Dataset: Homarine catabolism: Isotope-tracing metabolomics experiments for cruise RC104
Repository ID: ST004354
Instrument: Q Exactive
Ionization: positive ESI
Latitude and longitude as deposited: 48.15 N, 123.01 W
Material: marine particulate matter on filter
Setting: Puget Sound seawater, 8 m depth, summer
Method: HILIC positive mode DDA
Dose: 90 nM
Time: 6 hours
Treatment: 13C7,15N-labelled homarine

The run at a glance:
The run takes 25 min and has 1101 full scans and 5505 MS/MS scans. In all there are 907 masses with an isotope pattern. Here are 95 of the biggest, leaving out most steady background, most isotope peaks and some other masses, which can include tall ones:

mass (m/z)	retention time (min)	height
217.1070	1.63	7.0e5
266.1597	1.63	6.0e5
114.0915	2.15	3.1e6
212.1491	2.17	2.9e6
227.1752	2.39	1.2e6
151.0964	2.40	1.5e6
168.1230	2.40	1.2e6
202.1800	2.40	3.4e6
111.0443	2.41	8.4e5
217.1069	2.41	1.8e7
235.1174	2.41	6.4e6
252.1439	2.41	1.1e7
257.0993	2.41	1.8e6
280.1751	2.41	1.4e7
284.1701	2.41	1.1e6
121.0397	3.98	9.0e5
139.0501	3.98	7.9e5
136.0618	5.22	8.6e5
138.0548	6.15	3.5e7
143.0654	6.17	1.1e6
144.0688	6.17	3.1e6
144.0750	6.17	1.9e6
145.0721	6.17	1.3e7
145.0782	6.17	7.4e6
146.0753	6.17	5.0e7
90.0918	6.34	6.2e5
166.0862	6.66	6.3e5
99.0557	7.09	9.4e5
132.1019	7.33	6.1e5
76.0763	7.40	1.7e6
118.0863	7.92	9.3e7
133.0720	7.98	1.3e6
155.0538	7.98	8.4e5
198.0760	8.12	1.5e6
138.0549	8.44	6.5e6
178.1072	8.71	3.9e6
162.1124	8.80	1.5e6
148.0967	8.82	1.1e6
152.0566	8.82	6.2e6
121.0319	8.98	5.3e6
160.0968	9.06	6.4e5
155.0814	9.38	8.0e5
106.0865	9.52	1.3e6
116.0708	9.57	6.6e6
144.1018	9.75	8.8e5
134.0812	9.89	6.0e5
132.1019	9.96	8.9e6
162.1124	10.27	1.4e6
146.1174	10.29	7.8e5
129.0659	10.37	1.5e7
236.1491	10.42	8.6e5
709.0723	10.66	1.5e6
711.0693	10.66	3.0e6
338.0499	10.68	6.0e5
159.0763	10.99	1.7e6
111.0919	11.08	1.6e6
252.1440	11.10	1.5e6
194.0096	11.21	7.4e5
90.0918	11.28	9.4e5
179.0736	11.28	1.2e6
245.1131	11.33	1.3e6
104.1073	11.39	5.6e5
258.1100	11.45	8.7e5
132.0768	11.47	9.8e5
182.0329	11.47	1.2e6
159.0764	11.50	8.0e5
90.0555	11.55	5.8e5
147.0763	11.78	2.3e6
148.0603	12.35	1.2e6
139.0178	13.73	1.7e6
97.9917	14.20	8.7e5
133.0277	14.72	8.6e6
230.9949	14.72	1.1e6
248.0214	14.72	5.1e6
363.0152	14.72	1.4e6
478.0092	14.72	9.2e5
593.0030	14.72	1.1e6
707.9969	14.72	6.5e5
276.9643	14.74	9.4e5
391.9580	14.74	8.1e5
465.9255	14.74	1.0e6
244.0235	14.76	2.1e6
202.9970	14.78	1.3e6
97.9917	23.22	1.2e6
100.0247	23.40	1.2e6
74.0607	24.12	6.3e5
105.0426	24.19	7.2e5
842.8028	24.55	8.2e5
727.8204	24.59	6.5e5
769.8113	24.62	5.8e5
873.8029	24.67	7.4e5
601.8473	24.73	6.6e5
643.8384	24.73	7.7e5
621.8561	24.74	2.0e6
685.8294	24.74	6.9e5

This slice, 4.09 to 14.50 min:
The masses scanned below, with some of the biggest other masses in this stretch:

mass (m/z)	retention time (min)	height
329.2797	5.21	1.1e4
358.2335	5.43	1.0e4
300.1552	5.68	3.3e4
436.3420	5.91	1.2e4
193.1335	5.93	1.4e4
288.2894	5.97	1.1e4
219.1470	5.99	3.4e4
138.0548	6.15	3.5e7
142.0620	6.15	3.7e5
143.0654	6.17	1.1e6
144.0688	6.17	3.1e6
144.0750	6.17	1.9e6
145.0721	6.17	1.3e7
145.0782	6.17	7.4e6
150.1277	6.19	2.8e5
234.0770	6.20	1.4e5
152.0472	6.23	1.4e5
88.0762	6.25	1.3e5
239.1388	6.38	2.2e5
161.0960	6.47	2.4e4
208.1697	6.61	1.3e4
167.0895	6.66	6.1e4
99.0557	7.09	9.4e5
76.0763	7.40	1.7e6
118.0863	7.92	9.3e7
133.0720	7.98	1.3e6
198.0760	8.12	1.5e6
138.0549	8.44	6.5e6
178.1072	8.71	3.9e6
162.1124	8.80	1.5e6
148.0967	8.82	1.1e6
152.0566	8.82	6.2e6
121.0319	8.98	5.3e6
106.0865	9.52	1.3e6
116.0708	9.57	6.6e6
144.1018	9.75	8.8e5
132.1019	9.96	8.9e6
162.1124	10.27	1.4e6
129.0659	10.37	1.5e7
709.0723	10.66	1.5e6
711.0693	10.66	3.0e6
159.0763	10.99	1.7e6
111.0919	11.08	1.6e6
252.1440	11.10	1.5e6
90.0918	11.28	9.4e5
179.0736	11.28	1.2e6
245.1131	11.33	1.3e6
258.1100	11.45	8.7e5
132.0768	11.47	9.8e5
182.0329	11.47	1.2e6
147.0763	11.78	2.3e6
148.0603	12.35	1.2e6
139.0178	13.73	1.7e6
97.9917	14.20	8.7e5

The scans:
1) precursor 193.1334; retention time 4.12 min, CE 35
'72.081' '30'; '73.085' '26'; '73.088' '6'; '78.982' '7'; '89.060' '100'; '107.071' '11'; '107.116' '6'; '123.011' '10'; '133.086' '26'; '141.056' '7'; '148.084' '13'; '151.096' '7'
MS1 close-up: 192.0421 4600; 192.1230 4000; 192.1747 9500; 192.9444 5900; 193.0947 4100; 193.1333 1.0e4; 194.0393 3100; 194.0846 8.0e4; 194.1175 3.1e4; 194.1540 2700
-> Composition C11H17N2O+; not identified further. May be an in-source fragment. Much of the strong signal is not assigned to this ion. The spectrum may be mixed.

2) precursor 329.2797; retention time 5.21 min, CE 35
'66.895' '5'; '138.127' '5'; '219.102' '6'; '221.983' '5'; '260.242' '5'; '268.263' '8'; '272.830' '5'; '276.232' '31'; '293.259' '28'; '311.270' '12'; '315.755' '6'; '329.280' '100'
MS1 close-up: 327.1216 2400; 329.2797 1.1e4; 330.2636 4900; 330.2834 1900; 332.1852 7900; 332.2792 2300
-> Tentative composition C18H37N2O3+. This spectrum alone may not be enough to confirm it.

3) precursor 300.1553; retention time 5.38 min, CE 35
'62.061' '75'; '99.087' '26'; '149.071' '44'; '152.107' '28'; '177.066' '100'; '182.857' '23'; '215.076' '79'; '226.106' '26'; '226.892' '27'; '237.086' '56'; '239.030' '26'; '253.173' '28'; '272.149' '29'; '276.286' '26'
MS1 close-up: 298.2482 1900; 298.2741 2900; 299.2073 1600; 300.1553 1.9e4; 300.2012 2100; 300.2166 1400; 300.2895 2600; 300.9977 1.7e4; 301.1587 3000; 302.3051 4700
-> Tentative composition C13H22N3O5+. This ion alone may not settle the call.

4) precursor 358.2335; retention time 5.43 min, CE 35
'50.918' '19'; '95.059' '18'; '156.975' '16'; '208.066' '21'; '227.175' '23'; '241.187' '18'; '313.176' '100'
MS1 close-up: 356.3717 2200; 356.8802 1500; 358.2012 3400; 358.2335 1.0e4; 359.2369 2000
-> Precursor loses C2H7N to 313.176. Formula candidates: C17H32N3O5+, score 0.12.

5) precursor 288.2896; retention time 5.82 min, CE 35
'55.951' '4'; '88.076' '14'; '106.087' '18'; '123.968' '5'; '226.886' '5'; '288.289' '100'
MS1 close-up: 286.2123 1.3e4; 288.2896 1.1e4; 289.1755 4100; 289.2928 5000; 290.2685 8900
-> Low-mass fragments fit 106.087 C4H12NO2+, 88.076 C4H10NO+.

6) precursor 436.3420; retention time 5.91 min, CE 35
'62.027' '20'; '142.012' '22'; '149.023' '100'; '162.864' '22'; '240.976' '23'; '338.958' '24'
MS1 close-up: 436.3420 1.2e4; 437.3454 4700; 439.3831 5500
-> Tentative composition C26H46NO4+. Much of the strong signal is not assigned to this ion.

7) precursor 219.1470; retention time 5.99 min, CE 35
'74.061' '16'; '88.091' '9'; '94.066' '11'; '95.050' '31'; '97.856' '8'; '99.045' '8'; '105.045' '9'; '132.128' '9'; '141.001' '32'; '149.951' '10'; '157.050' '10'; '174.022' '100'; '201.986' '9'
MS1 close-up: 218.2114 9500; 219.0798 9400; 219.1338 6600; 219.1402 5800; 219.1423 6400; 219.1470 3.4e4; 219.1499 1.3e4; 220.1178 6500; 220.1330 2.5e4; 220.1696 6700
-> Low-mass fragments fit 95.050 C6H7O+, 94.066 C6H8N+. The spectrum may be mixed.

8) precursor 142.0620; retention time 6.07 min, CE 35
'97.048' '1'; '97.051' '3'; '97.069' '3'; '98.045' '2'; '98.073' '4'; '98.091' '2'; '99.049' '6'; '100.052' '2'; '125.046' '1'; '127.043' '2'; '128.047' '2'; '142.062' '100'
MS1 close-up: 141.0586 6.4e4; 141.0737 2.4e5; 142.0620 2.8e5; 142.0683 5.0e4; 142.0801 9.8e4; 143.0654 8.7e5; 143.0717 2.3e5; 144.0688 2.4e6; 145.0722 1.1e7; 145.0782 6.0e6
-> Precursor loses CO2 to 98.073. Low-mass fragments fit 97.051 C3H5N4+.

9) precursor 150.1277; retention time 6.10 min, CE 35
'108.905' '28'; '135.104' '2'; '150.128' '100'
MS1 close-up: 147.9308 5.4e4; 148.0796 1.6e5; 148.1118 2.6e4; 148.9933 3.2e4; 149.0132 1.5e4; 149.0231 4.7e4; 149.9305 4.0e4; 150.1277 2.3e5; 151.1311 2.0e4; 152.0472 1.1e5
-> Tentative composition C10H16N+.

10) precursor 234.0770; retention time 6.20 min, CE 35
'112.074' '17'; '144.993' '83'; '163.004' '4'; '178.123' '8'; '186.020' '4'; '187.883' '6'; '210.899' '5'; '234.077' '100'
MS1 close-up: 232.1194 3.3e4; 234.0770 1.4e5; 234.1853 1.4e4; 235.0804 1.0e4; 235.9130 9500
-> [M+Na]+ of C7H17NO4S; best candidate, uncertain: C[N+](C)(CCO)CCCS(=O)(=O)[O-]. (p = 0.54).
Structure candidates for C7H17NO4S [M+Na]+, most likely first:
- C[N+](C)(CCO)CCCS(=O)(=O)[O-] (0.54)
- other (0.46)
Annotated peaks:
- 112.074 = C4H11NNaO+
- 144.993 = C3H6NaO3S+
- 163.004 = C3H8NaO4S+
- 234.077 = precursor

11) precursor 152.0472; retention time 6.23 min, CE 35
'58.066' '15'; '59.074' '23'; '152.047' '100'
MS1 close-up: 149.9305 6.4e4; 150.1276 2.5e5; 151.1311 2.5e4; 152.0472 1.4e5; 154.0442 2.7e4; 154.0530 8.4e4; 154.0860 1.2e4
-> [M+K]+ of C6H11NO; best candidate, uncertain: Caprolactam, OC1=NCCCCC1. This ion alone may not settle the call. (p = 0.66).
Annotated peaks:
- 58.066 = C3H8N+
- 152.047 = precursor

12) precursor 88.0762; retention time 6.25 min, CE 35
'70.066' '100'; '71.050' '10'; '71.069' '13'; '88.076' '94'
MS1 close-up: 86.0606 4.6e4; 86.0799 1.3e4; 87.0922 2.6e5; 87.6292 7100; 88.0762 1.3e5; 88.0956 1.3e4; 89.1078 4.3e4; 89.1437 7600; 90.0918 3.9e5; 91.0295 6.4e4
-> Likely formula C4H9NO ([M+H]+, ion C4H10NO+). (p = 0.84).
Structure candidates for C4H9NO [M+H]+, most likely first:
- 3-aminobut-3-en-2-ol, C=C(N)C(C)O (0.08)
- 2-(methylideneamino)propan-1-ol, C=NC(C)CO (0.03)
- other (0.89)
Annotated peaks:
- 70.066 = C4H8N+
- 71.050 = C4H7O+
- 88.076 = precursor

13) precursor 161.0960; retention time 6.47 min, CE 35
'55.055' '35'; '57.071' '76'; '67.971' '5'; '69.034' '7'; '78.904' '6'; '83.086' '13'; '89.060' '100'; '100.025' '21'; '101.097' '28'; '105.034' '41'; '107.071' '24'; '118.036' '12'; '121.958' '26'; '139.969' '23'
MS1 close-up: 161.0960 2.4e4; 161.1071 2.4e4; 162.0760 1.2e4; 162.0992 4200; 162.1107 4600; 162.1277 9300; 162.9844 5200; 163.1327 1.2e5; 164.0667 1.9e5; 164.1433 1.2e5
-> Composition C11H13O+; not identified further. May be an in-source fragment. Much of the strong signal is not assigned to this ion.

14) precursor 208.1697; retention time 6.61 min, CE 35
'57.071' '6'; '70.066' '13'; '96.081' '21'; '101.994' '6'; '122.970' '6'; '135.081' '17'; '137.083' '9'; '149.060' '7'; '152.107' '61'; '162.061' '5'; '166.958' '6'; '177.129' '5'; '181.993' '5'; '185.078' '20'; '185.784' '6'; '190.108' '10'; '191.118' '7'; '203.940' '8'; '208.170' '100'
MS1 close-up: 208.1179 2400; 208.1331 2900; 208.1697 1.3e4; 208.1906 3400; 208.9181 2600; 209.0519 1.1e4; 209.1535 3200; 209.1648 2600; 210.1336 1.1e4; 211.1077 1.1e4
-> Composition C13H22NO+; not identified further. A better scan would help confirm this. (p = 0.92).
Structure candidates for C13H21NO [M+H]+, most likely first:
- 4-[2-(tert-butylamino)ethyl]-2-methylphenol, Cc1cc(CCNC(C)(C)C)ccc1O (0.13)
- 4-[3-(tert-butylamino)propyl]phenol, CC(C)(C)NCCCc1ccc(O)cc1 (0.03)
- other (0.84)
Annotated peaks:
- 57.071 = C4H9+
- 70.066 = C4H8N+
- 96.081 = C6H10N+
- 135.081 = C9H11O+
- 137.083 = C8H11NO+•
- 152.107 = C9H14NO+
- 177.129 = C12H17O+
- 208.170 = precursor

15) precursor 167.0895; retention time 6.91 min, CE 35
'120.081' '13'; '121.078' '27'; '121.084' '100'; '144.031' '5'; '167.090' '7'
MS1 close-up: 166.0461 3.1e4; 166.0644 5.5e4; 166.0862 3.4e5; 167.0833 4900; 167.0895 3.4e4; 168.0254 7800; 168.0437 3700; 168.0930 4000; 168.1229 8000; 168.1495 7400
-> Composition C9H12NO2+; not identified further. What was isolated is the M+1 isotope of that ion.

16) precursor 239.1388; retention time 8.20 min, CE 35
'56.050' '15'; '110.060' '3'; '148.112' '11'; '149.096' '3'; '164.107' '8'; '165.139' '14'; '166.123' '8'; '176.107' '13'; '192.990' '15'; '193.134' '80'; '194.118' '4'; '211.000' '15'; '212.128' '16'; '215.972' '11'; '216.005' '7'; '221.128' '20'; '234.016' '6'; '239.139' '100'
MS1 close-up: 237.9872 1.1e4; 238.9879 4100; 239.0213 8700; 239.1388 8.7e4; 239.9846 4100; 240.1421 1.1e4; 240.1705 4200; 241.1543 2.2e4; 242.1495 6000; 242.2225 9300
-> Tentative composition C12H19N2O3+. (p = 0.71).
Annotated peaks:
- 56.050 = C3H6N+
- 110.060 = C6H8NO+
- 148.112 = C10H14N+
- 149.096 = C10H13O+
- 164.107 = C10H14NO+
- 165.139 = C10H17N2+
- 166.123 = C10H16NO+
- 176.107 = C11H14NO+
- 193.134 = C11H17N2O+
- 194.118 = C11H16NO2+
- 212.128 = C11H18NO3+
- 221.128 = C12H17N2O2+
- 239.139 = precursor

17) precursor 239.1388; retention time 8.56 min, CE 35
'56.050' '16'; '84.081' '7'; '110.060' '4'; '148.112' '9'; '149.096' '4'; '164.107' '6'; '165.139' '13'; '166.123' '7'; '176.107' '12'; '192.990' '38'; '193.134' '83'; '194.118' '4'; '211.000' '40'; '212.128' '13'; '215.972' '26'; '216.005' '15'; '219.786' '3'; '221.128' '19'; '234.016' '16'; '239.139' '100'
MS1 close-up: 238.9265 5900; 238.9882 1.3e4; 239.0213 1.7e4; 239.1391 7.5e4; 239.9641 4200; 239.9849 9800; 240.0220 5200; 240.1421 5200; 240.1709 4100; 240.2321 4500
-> Tentative composition C12H19N2O3+. (p = 0.71).
Annotated peaks:
- 56.050 = C3H6N+
- 84.081 = C5H10N+
- 110.060 = C6H8NO+
- 148.112 = C10H14N+
- 149.096 = C10H13O+
- 164.107 = C10H14NO+
- 165.139 = C10H17N2+
- 166.123 = C10H16NO+
- 176.107 = C11H14NO+
- 193.134 = C11H17N2O+
- 194.118 = C11H16NO2+
- 212.128 = C11H18NO3+
- 221.128 = C12H17N2O2+
- 239.139 = precursor

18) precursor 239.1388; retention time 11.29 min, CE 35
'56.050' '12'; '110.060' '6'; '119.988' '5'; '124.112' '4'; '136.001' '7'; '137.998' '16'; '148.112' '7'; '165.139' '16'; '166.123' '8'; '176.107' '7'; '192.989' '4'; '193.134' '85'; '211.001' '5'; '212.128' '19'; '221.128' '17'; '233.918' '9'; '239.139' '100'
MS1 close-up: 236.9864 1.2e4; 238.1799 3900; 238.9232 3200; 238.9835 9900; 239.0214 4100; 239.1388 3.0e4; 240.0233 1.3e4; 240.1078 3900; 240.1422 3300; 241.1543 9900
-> Composition C12H19N2O3+; not identified further. (p = 0.97).
Annotated peaks:
- 56.050 = C3H6N+
- 110.060 = C6H8NO+
- 124.112 = C8H14N+
- 148.112 = C10H14N+
- 165.139 = C10H17N2+
- 166.123 = C10H16NO+
- 176.107 = C11H14NO+
- 193.134 = C11H17N2O+
- 212.128 = C11H18NO3+
- 221.128 = C12H17N2O2+
- 239.139 = precursor

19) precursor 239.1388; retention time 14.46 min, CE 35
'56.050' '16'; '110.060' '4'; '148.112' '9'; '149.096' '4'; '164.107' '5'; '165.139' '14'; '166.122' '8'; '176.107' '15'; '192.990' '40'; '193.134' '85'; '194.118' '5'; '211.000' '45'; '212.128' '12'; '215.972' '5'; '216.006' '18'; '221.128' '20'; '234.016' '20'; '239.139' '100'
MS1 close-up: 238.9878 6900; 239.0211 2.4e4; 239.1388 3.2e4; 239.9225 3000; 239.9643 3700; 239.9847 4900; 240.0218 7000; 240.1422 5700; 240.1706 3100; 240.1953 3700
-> Tentative composition C12H19N2O3+. (p = 0.71).
Annotated peaks:
- 56.050 = C3H6N+
- 110.060 = C6H8NO+
- 148.112 = C10H14N+
- 149.096 = C10H13O+
- 164.107 = C10H14NO+
- 165.139 = C10H17N2+
- 166.122 = C10H16NO+
- 176.107 = C11H14NO+
- 193.134 = C11H17N2O+
- 194.118 = C11H16NO2+
- 212.128 = C11H18NO3+
- 221.128 = C12H17N2O2+
- 239.139 = precursor

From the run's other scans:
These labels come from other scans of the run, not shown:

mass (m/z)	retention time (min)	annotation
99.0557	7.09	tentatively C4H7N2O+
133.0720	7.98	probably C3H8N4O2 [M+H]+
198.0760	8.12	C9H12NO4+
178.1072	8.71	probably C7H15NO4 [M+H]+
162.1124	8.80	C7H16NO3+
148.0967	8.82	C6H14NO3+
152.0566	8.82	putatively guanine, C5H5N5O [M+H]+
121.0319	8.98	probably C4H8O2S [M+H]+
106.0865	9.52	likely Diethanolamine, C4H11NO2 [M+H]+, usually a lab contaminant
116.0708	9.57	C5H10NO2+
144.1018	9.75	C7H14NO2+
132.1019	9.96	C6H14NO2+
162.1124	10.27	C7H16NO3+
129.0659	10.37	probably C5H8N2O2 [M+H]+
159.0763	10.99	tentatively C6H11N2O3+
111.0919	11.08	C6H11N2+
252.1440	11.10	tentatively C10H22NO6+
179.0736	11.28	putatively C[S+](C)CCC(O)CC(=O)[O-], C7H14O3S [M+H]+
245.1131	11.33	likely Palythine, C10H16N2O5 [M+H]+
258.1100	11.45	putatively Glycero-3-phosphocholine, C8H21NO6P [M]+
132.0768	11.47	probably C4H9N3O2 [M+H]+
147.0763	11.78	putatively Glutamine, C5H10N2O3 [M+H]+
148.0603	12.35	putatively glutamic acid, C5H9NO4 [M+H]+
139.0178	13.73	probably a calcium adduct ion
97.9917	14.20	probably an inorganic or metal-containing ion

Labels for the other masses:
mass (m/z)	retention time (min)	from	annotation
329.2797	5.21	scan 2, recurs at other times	tentatively C18H37N2O3+ (perhaps background, or a peak's tail)
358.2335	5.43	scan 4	not assigned
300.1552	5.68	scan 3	tentatively C13H22N3O5+
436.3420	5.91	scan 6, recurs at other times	tentatively C26H46NO4+ (the spectrum may be mixed) (perhaps background, or a peak's tail)
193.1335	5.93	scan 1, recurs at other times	probably C11H17N2O+ (the spectrum may be mixed) (perhaps background, or a peak's tail)
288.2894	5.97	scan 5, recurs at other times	not assigned (perhaps background, or a peak's tail)
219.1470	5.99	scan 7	not assigned
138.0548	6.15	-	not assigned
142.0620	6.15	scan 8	not assigned
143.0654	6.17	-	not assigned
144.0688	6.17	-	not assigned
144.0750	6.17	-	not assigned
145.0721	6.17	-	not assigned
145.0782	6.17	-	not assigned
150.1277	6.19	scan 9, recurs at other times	tentatively C10H16N+ (perhaps background, or a peak's tail)
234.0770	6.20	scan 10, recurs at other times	tentatively C[N+](C)(CCO)CCCS(=O)(=O)[O-], C7H17NO4S [M+Na]+, usually a lab contaminant (perhaps background, or a peak's tail)
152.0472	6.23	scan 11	tentatively Caprolactam, C6H11NO [M+K]+, usually a lab contaminant
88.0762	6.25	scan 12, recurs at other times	probably C4H9NO [M+H]+ (perhaps background, or a peak's tail)
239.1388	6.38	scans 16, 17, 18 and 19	tentatively C12H19N2O3+
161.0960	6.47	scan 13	probably C11H13O+ (the spectrum may be mixed)
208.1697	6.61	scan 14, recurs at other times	probably C13H22NO+ (perhaps background, or a peak's tail)
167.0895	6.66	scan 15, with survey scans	probably an isotope peak of 166.0862
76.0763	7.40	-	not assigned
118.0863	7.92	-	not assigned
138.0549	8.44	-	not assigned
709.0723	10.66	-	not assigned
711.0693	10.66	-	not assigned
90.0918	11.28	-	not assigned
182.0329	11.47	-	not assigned